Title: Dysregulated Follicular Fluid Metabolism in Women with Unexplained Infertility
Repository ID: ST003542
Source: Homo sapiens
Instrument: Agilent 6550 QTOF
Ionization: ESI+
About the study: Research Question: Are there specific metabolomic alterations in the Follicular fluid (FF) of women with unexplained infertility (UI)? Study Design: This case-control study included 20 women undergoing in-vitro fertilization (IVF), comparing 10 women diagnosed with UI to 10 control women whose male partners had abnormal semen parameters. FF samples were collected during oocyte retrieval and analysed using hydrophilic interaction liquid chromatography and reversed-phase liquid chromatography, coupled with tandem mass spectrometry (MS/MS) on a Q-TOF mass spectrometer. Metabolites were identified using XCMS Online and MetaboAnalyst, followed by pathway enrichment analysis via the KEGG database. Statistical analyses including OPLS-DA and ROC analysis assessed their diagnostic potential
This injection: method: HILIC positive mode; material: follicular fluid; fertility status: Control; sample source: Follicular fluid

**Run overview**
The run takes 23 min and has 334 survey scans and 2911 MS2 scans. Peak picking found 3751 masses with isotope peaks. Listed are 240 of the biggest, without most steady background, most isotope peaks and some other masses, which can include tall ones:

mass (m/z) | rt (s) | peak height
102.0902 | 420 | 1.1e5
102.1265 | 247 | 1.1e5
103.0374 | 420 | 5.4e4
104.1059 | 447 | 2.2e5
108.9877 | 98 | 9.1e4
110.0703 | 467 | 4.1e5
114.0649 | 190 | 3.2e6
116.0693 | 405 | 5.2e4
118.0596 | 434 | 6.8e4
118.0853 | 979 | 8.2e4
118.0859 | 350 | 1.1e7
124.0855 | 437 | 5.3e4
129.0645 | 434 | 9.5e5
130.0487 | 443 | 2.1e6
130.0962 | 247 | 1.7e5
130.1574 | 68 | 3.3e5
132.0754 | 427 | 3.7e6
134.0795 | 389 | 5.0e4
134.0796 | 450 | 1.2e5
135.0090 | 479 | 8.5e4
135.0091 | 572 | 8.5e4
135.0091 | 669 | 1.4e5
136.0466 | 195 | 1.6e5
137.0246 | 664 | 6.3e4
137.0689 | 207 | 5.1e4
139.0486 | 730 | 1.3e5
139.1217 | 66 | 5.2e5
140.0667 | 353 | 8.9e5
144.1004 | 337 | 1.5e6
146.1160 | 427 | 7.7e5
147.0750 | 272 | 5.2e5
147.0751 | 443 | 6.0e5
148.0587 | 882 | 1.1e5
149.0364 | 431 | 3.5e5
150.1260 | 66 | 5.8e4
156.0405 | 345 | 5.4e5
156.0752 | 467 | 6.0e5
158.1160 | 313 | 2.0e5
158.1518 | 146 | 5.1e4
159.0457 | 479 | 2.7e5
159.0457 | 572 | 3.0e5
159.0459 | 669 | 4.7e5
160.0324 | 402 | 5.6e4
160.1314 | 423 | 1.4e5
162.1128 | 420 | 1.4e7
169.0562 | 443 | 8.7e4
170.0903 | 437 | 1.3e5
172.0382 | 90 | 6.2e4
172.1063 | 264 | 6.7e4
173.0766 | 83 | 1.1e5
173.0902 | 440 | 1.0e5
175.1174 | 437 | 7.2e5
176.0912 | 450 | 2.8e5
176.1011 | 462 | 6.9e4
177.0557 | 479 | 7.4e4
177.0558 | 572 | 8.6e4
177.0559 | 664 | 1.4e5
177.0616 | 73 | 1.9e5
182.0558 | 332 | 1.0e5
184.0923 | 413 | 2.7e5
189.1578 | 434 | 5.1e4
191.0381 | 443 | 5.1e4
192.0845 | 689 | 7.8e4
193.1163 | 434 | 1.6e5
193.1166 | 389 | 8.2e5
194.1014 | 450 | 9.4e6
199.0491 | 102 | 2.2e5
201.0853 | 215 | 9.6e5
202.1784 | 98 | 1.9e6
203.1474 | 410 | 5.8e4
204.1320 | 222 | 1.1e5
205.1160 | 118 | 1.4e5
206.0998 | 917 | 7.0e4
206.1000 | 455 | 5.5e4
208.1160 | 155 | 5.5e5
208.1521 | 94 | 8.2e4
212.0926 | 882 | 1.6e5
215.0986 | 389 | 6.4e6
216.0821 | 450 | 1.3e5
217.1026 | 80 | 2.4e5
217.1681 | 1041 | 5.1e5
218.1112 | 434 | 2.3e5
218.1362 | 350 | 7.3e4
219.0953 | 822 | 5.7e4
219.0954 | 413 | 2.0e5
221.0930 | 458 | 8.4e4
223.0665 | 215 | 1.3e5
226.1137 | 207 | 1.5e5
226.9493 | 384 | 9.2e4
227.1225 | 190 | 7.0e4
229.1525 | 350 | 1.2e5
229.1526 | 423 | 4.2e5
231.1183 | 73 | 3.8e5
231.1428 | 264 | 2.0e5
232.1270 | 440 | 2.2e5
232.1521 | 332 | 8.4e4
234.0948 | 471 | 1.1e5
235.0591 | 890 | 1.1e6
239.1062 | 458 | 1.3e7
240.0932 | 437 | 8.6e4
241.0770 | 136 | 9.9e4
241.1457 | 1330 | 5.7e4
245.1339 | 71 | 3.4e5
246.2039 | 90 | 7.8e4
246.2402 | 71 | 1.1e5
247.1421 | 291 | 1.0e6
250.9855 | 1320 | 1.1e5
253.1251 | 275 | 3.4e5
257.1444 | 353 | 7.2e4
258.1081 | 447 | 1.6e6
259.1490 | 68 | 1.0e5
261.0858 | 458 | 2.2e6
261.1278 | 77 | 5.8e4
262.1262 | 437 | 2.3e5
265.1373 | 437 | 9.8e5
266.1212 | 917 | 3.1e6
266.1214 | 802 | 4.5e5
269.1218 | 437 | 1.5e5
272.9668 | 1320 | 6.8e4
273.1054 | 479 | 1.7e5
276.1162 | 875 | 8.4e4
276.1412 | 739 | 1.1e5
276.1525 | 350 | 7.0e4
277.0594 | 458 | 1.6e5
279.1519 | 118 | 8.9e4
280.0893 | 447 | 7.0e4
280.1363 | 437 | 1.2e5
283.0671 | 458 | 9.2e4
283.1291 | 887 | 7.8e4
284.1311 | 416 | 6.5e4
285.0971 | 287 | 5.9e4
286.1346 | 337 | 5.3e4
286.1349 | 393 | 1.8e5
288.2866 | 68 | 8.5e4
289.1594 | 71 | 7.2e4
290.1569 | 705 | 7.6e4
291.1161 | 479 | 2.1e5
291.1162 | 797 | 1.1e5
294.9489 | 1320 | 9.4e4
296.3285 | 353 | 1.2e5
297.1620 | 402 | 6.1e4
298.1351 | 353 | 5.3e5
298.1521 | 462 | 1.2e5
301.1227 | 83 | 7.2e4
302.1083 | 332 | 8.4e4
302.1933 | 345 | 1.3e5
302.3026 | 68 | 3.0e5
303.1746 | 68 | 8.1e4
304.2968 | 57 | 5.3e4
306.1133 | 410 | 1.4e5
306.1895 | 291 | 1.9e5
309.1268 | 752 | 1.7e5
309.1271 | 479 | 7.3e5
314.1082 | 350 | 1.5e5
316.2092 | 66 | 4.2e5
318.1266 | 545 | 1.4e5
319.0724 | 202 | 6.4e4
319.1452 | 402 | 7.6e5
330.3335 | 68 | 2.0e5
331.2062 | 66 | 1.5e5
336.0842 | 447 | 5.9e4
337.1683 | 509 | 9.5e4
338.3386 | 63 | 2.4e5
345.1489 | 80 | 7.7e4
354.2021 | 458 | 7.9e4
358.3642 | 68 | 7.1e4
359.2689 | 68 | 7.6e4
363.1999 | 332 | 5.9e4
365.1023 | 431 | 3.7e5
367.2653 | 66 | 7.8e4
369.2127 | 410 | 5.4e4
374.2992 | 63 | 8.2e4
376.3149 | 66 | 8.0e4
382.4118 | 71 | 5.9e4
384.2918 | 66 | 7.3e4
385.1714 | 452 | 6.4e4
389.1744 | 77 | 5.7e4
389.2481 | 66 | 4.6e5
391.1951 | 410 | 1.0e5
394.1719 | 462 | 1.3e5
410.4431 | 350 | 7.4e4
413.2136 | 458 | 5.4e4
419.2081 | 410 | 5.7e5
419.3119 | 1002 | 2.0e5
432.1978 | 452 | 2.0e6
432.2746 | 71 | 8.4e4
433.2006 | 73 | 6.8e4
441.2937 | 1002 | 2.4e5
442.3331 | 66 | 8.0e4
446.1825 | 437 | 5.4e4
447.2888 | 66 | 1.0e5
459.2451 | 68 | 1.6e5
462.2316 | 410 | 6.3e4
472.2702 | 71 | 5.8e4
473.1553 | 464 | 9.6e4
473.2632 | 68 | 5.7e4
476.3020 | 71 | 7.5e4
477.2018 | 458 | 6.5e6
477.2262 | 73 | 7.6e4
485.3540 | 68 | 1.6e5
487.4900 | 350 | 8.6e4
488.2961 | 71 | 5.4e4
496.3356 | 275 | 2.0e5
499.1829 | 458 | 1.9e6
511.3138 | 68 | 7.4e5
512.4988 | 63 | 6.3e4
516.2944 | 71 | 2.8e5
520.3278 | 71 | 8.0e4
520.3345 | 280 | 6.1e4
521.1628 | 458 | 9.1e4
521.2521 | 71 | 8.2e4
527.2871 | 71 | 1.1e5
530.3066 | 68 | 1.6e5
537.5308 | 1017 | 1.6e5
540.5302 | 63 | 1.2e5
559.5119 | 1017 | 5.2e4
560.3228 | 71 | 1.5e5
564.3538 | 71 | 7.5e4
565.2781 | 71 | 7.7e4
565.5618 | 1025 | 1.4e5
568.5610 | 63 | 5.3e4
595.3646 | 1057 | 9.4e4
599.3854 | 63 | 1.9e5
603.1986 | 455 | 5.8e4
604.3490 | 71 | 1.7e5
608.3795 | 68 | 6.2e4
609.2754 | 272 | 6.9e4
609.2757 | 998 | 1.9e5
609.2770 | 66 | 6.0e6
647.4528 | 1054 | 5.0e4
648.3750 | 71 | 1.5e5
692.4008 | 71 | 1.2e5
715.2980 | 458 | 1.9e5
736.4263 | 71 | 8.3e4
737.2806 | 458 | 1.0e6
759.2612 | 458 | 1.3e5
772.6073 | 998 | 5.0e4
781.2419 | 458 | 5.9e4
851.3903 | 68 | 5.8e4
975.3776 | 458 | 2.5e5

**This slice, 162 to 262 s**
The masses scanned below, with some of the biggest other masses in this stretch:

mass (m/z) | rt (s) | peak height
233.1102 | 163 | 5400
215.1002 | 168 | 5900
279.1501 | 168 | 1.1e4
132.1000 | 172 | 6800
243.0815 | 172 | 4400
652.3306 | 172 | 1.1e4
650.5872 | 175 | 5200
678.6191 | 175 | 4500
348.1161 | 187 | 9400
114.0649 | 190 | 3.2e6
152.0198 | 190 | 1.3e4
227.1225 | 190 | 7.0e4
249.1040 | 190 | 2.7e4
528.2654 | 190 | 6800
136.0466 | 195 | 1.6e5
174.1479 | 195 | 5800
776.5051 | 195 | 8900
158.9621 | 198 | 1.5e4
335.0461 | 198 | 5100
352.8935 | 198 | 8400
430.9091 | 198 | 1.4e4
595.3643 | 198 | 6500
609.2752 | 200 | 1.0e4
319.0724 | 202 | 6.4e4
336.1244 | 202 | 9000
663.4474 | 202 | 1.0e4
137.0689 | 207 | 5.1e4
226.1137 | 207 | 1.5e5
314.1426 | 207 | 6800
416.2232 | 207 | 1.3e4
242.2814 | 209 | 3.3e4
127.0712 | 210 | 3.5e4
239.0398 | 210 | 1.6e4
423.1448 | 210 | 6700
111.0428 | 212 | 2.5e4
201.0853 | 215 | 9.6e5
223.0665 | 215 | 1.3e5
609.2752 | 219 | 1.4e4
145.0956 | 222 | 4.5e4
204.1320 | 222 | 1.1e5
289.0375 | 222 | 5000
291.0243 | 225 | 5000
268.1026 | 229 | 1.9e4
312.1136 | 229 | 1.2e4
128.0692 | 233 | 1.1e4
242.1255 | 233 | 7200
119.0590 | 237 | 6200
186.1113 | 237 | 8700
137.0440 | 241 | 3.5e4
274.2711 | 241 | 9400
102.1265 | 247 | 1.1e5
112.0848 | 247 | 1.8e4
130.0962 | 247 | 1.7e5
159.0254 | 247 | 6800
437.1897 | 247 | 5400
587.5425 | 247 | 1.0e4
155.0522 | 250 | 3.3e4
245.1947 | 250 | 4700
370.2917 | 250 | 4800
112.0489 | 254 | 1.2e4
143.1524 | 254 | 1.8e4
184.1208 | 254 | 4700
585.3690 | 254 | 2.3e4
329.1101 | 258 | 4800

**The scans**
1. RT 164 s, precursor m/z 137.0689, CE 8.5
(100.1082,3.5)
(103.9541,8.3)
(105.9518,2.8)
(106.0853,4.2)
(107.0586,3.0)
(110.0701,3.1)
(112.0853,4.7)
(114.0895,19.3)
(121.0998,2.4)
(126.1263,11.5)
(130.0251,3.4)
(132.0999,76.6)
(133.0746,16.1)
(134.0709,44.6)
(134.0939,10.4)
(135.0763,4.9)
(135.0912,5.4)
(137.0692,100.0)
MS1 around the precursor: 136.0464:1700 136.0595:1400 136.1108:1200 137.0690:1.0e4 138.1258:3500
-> No formula scored well. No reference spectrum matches.

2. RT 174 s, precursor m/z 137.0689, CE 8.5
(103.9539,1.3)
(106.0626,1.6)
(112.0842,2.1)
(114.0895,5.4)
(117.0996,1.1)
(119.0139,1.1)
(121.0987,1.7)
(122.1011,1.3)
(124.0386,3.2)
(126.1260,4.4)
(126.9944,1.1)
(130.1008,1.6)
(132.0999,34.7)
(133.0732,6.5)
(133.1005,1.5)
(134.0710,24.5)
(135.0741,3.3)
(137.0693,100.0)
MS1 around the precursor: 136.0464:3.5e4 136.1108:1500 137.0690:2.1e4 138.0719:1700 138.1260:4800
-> No formula scored well. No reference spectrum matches.

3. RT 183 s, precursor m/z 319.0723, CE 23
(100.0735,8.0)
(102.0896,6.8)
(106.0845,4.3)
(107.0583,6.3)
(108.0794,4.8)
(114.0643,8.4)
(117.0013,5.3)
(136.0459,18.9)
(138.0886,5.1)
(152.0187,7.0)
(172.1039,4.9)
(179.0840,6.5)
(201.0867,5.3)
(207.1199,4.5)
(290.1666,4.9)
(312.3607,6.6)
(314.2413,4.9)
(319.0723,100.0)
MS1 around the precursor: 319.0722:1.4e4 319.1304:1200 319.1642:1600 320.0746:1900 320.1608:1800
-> Low-mass fragments fit 114.0643 C4H8N3O+, 108.0794 C7H10N+, 106.0845 C4H12NO2+. No formula scored well. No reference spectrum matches.

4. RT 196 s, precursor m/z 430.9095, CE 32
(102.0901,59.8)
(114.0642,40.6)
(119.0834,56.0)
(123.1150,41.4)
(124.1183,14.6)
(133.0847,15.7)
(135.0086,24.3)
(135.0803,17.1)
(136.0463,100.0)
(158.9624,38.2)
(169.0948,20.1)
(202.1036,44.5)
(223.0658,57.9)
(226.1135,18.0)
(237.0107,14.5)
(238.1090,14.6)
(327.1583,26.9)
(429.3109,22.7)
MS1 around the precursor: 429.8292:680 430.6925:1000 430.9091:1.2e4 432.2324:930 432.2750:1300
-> Low-mass fragments fit 123.1150 C9H15+. No formula scored well. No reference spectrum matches.

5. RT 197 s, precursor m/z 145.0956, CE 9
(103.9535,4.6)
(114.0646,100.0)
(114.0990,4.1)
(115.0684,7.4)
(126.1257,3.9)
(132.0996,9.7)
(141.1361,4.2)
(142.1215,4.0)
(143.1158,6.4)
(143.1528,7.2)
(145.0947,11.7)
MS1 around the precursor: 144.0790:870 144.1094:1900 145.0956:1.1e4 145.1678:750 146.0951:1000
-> Low-mass fragments fit 114.0646 C4H8N3O+. No formula scored well. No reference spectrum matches.

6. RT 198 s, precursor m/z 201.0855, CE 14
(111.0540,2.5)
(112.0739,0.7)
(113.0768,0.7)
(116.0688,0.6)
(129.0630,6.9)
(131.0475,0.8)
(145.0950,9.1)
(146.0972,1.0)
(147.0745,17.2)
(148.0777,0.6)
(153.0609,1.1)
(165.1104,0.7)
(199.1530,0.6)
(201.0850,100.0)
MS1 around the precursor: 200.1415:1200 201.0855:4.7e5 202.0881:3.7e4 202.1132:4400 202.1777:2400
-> Low-mass fragments fit 147.0745 C5H11N2O3+, 145.0950 C6H13N2O2+, 111.0540 C5H7N2O+. No formula scored well. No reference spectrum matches.

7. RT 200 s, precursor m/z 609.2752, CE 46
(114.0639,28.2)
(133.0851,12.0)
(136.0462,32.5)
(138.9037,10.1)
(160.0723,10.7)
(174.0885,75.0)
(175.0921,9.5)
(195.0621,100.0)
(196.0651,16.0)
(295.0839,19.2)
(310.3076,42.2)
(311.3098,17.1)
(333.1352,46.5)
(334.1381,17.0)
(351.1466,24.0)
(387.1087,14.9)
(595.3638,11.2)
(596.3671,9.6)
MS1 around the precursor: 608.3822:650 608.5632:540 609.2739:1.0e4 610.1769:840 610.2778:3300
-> Ion formula C33H41N2O9+; adduct and structure open. This scan alone may not settle the call.

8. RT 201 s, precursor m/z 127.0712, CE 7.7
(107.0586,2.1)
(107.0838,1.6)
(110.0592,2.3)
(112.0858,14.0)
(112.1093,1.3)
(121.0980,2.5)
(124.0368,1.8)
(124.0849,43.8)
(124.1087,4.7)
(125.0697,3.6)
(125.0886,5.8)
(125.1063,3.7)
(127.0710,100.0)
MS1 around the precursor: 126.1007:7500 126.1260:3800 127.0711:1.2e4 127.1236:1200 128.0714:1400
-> No formula scored well. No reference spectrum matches.

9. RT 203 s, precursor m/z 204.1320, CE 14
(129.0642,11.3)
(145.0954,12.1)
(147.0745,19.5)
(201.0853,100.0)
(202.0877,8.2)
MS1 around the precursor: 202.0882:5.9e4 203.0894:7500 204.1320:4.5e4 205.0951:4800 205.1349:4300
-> Low-mass fragments fit 147.0745 C5H11N2O3+, 145.0954 C6H13N2O2+, 129.0642 C5H9N2O2+. No formula scored well. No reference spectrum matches.

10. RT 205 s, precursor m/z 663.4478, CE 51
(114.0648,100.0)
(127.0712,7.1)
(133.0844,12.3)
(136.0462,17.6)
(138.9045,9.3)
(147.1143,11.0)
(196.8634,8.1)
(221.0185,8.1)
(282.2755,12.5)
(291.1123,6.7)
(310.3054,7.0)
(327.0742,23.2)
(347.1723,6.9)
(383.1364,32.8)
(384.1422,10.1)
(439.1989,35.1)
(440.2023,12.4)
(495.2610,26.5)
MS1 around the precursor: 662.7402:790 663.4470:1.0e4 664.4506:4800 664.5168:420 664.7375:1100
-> Ion formula C42H64O4P+; adduct and structure open. Much of the strong signal is not assigned to this ion.

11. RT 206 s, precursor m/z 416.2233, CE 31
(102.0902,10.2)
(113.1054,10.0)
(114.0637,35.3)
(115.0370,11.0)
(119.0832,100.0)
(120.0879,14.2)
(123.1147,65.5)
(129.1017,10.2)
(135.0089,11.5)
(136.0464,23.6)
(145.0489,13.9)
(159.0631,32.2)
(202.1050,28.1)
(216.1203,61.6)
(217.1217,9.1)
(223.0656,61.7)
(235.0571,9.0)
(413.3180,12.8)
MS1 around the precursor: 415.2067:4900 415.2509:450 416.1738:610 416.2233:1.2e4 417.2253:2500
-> Low-mass fragments fit 129.1017 C6H13N2O+. No formula scored well. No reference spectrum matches.

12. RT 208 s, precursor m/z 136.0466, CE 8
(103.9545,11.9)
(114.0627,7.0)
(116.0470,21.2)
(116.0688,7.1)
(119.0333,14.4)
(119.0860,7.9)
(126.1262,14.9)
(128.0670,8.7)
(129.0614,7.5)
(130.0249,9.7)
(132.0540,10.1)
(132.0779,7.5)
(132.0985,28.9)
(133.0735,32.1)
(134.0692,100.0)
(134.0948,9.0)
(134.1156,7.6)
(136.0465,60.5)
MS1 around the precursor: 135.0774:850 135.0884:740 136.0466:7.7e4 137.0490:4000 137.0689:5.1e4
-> No formula scored well. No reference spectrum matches.

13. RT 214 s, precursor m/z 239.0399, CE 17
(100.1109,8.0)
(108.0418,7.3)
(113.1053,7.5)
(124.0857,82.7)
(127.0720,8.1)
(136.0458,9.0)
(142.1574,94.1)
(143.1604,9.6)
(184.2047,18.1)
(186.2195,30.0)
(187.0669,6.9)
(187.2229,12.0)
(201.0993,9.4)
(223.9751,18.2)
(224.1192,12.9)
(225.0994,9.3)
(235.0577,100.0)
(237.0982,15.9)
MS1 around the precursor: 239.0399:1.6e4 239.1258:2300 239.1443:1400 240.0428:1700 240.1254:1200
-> No formula scored well. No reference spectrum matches.

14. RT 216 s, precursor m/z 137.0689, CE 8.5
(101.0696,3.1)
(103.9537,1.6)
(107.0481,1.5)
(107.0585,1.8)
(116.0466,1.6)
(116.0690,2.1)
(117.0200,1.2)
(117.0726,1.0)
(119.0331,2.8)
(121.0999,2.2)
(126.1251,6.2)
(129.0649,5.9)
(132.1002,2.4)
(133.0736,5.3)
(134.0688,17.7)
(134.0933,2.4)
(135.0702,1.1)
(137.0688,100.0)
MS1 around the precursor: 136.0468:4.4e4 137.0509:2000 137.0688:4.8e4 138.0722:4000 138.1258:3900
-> Low-mass fragments fit 101.0696 C4H9N2O+. No formula scored well. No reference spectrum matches.

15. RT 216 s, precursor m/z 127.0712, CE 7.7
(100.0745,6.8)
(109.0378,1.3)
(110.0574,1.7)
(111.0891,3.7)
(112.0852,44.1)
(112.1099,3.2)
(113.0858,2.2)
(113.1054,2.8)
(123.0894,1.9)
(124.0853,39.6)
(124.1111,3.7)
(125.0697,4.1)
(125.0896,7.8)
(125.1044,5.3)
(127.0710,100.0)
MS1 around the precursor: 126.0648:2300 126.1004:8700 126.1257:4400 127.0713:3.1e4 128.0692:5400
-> No formula scored well. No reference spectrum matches.

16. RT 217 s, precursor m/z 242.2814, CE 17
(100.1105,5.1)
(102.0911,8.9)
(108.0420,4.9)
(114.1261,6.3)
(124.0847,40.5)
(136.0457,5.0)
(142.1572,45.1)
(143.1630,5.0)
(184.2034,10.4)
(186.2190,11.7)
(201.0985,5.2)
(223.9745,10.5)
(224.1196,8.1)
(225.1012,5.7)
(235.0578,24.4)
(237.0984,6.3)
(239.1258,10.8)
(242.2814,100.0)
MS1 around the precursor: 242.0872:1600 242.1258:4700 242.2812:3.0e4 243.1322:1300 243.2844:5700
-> Best ion formula, uncertain: C16H36N+.

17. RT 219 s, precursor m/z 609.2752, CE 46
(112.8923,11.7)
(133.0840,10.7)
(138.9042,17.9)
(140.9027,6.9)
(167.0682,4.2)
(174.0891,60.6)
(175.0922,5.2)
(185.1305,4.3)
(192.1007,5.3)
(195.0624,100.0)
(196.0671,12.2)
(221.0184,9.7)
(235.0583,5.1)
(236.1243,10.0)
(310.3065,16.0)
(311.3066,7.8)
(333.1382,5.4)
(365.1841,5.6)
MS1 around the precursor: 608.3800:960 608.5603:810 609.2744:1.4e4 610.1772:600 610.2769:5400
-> [M+H]+ of C33H40N2O9. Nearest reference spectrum Reserpine, COC(=O)C1C2CC3c4[nH]c5cc(OC)ccc5c4CCN3CC2CC(OC(=O)c2cc(OC)c(OC)c(OC)c2)C1OC; the fit is partial, so an isomer is as likely. Compound class: Yohimbine alkaloids.
Peak assignments: 365.1841 C22H25N2O3+; 195.0624 C10H11O4+; 192.1007 C11H14NO2+; 174.0891 C11H12NO+; 167.0682 C9H11O3+

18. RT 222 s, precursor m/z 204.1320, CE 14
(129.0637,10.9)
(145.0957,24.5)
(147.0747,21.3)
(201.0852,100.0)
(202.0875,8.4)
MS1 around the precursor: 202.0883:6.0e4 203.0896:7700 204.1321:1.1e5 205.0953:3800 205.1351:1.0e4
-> Low-mass fragments fit 147.0747 C5H11N2O3+, 145.0957 C6H13N2O2+. No formula scored well. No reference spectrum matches.

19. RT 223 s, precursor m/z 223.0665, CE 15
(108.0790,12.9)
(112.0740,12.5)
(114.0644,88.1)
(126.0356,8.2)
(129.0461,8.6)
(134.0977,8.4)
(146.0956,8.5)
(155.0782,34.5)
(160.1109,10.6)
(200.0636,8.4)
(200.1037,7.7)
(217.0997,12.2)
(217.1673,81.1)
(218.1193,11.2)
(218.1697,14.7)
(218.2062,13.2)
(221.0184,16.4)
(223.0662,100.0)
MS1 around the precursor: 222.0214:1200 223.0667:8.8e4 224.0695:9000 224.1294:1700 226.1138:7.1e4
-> Low-mass fragments fit 146.0956 C10H12N+. No formula scored well. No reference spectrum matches.

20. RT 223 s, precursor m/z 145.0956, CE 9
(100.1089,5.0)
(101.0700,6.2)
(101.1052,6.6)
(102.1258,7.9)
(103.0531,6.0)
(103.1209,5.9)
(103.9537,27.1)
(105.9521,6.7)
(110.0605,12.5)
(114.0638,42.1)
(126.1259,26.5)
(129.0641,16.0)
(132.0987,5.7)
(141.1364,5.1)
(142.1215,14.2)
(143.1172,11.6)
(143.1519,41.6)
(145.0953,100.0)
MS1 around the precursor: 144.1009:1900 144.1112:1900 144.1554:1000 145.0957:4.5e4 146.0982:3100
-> Neutral losses: CO2 to 101.1052. Low-mass fragments fit 129.0641 C5H9N2O2+, 101.0700 C4H9N2O+. No formula scored well. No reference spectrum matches.

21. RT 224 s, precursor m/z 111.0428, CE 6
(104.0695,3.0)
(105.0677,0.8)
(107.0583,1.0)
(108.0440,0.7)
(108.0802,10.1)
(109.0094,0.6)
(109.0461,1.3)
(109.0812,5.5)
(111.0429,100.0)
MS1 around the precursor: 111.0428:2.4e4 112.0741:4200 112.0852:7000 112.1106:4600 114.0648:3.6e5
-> Best ion formula, uncertain: C6H7O2+. Possibly formed in the source.

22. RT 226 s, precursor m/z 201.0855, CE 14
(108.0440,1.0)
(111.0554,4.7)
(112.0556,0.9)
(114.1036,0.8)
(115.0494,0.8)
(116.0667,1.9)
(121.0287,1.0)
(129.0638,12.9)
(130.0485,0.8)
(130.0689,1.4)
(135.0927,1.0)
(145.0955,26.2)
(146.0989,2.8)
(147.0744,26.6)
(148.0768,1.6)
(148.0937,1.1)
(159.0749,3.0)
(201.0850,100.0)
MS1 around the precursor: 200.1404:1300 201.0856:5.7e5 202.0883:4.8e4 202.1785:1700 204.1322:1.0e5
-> Neutral losses: C2H2O to 159.0749. Low-mass fragments fit 159.0749 C6H11N2O3+, 147.0744 C5H11N2O3+, 145.0955 C6H13N2O2+. No formula scored well. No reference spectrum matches.

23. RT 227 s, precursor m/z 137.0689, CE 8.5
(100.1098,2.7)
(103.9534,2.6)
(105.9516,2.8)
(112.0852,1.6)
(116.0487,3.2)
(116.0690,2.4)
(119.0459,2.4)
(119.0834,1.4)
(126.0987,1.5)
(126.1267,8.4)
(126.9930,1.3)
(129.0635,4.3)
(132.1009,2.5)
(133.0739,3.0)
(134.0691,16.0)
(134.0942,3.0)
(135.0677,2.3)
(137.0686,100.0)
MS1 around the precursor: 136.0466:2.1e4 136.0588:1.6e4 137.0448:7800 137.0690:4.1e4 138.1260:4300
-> No formula scored well. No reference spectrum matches.

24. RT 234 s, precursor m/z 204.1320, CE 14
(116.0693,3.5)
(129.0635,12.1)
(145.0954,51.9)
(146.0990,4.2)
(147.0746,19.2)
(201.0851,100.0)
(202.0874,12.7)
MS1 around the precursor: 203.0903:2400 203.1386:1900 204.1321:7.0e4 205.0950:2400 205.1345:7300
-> Low-mass fragments fit 147.0746 C5H11N2O3+, 145.0954 C6H13N2O2+. No formula scored well. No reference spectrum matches.

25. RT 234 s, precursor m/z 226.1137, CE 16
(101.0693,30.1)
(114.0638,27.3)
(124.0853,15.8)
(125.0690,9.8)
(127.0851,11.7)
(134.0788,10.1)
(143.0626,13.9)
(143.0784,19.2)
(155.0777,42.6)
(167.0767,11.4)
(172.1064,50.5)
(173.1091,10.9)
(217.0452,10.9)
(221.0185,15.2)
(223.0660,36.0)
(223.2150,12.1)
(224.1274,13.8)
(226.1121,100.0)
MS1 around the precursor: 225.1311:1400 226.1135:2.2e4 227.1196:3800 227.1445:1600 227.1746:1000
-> Low-mass fragments fit 172.1064 C7H14N3O2+, 101.0693 C4H9N2O+. No formula scored well. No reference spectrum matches.

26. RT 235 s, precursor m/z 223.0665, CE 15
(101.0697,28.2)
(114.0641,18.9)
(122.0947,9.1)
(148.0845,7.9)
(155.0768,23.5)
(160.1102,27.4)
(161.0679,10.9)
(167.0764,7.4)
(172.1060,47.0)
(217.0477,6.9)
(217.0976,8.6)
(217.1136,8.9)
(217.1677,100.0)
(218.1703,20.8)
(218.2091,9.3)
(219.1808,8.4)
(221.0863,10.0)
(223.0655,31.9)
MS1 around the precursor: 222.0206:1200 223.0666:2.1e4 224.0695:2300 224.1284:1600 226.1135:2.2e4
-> Low-mass fragments fit 101.0697 C4H9N2O+. No formula scored well. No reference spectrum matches.

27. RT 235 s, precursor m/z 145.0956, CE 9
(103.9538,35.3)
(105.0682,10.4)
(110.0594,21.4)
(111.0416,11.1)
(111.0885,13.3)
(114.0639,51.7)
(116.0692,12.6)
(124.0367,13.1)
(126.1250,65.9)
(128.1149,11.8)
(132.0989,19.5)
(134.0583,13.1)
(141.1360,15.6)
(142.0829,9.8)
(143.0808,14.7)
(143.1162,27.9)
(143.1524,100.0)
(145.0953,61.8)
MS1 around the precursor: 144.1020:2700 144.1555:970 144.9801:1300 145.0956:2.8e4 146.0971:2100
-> Neutral losses: H2O + NH3 to 110.0594. Low-mass fragments fit 116.0692 C5H10NO2+. No formula scored well. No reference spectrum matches.

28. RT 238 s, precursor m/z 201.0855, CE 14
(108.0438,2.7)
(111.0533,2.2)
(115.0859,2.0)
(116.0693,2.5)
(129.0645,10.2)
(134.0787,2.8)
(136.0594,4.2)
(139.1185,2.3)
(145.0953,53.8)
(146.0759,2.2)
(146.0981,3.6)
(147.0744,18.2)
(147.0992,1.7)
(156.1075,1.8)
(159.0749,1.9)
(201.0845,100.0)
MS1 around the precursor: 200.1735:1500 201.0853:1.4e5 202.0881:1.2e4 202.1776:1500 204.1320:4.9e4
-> Tentative formulas, best first: C8H13N2O4+ 0.73. If right, neutral C8H12N2O4, [M+H]+. Under C8H13N2O4+: fragment formulas: 147.0744 C5H11N2O3+, 145.0953 C6H13N2O2+, 136.0594 C4H10NO4+, 129.0645 C5H9N2O2+, 116.0693 C5H10NO2+, 108.0438 C6H6NO+. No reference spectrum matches.

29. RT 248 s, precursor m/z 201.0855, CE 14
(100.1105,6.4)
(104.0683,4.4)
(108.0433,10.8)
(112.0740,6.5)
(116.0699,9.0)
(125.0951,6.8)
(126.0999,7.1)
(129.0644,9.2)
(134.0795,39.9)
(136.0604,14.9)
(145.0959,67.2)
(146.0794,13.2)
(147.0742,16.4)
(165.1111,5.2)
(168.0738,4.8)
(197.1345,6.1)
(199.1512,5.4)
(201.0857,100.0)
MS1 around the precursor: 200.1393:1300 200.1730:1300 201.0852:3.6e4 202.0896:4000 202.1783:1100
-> Best ion formula, uncertain: C8H13N2O4+.
Peak assignments: 201.0857 C8H13N2O4+ precursor; 146.0794 C6H12NO3+ (loss of C2HNO); 145.0959 C6H13N2O2+ (loss of C2O2); 134.0795 C5H12NO3+ (loss of C3HNO); 129.0644 C5H9N2O2+ (loss of C3H4O2); 116.0699 C5H10NO2+ (loss of C3H3NO2); 112.0740 C6H10NO+ (loss of C2H3NO3); 108.0433 C6H6NO+ (loss of C2H7NO3)

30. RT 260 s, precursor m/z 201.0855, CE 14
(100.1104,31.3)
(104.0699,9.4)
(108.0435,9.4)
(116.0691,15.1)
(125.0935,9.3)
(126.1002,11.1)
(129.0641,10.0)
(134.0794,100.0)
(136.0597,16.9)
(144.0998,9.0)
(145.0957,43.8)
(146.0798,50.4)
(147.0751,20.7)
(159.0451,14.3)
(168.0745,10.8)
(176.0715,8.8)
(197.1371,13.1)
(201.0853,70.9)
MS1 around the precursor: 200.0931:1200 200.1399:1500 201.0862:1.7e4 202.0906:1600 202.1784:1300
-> Best ion formula, uncertain: C8H13N2O4+.
Peak assignments: 201.0853 C8H13N2O4+ precursor; 147.0751 C5H11N2O3+ (loss of C3H2O); 146.0798 C6H12NO3+ (loss of C2HNO); 145.0957 C6H13N2O2+ (loss of C2O2); 136.0597 C4H10NO4+ (loss of C4H3N); 134.0794 C5H12NO3+ (loss of C3HNO); 129.0641 C5H9N2O2+ (loss of C3H4O2); 116.0691 C5H10NO2+ (loss of C3H3NO2); 108.0435 C6H6NO+ (loss of C2H7NO3); 104.0699 C4H10NO2+ (loss of C4H3NO2)

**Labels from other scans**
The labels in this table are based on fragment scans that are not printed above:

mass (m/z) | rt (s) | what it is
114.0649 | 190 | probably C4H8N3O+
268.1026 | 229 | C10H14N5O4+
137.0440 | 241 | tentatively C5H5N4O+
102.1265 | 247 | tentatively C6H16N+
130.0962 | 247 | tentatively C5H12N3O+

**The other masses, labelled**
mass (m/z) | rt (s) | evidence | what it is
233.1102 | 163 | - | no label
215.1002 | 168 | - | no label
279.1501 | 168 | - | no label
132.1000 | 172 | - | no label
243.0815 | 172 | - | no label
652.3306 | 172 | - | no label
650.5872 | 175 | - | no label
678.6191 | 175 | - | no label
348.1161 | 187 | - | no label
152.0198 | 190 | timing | probably [M+K]+ of the molecule that gives 114.0649 (C4H7N3O)
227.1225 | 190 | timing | probably [2M+H]+ of the molecule that gives 114.0649 (C4H7N3O)
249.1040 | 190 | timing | probably [2M+Na]+ of the molecule that gives 114.0649 (C4H7N3O)
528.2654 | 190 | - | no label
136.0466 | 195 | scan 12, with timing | probably [M+Na]+ of the molecule that gives 114.0649 (C4H7N3O)
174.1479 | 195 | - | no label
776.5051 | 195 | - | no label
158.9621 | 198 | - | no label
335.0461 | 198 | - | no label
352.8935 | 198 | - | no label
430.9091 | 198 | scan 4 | no label
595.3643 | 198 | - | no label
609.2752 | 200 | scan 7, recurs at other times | probably C33H41N2O9+ (perhaps background, or a peak's tail)
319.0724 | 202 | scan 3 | no label
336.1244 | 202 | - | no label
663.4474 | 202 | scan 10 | probably C42H64O4P+ (the spectrum may be mixed)
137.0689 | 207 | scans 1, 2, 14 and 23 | no label
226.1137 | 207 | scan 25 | no label
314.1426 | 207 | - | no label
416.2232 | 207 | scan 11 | no label
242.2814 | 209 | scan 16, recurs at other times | tentatively C16H36N+ (perhaps background, or a peak's tail)
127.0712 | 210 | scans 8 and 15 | no label
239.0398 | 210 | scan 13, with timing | probably [M+K]+ of the molecule that gives 201.0853 (tentatively C8H12N2O4)
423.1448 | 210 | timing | probably [2M+Na]+ of the molecule that gives 201.0853 (tentatively C8H12N2O4)
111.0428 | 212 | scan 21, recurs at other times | tentatively C6H7O2+ (perhaps background, or a peak's tail)
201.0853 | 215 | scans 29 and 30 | tentatively C8H13N2O4+, which with 223.0665, 239.0398 and 423.1448 fits [M+H]+ of C8H12N2O4
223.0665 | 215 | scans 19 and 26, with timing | probably [M+Na]+ of the molecule that gives 201.0853 (tentatively C8H12N2O4)
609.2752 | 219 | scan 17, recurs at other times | tentatively Reserpine or an isomer, C33H40N2O9 [M+H]+, often an added standard (perhaps background, or a peak's tail)
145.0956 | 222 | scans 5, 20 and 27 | no label
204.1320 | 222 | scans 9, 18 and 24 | no label
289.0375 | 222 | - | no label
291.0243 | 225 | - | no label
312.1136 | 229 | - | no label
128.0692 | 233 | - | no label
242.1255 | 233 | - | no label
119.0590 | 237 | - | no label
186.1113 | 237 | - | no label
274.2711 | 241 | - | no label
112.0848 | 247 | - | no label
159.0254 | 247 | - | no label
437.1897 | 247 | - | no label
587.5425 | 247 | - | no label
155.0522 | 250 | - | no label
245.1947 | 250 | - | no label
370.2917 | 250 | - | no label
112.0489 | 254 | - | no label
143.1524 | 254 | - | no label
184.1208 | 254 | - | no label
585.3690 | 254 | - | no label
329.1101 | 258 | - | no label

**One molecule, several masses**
- At 190 s, 5 masses probably come from one molecule, C4H7N3O: 114.0649 [M+H]+, 136.0466 [M+Na]+, 152.0198 [M+K]+, 227.1225 [2M+H]+ and 249.1040 [2M+Na]+.
- At 215 s, 4 masses probably come from one molecule, C8H12N2O4: 201.0853 [M+H]+, 223.0665 [M+Na]+, 239.0398 [M+K]+ and 423.1448 [2M+Na]+.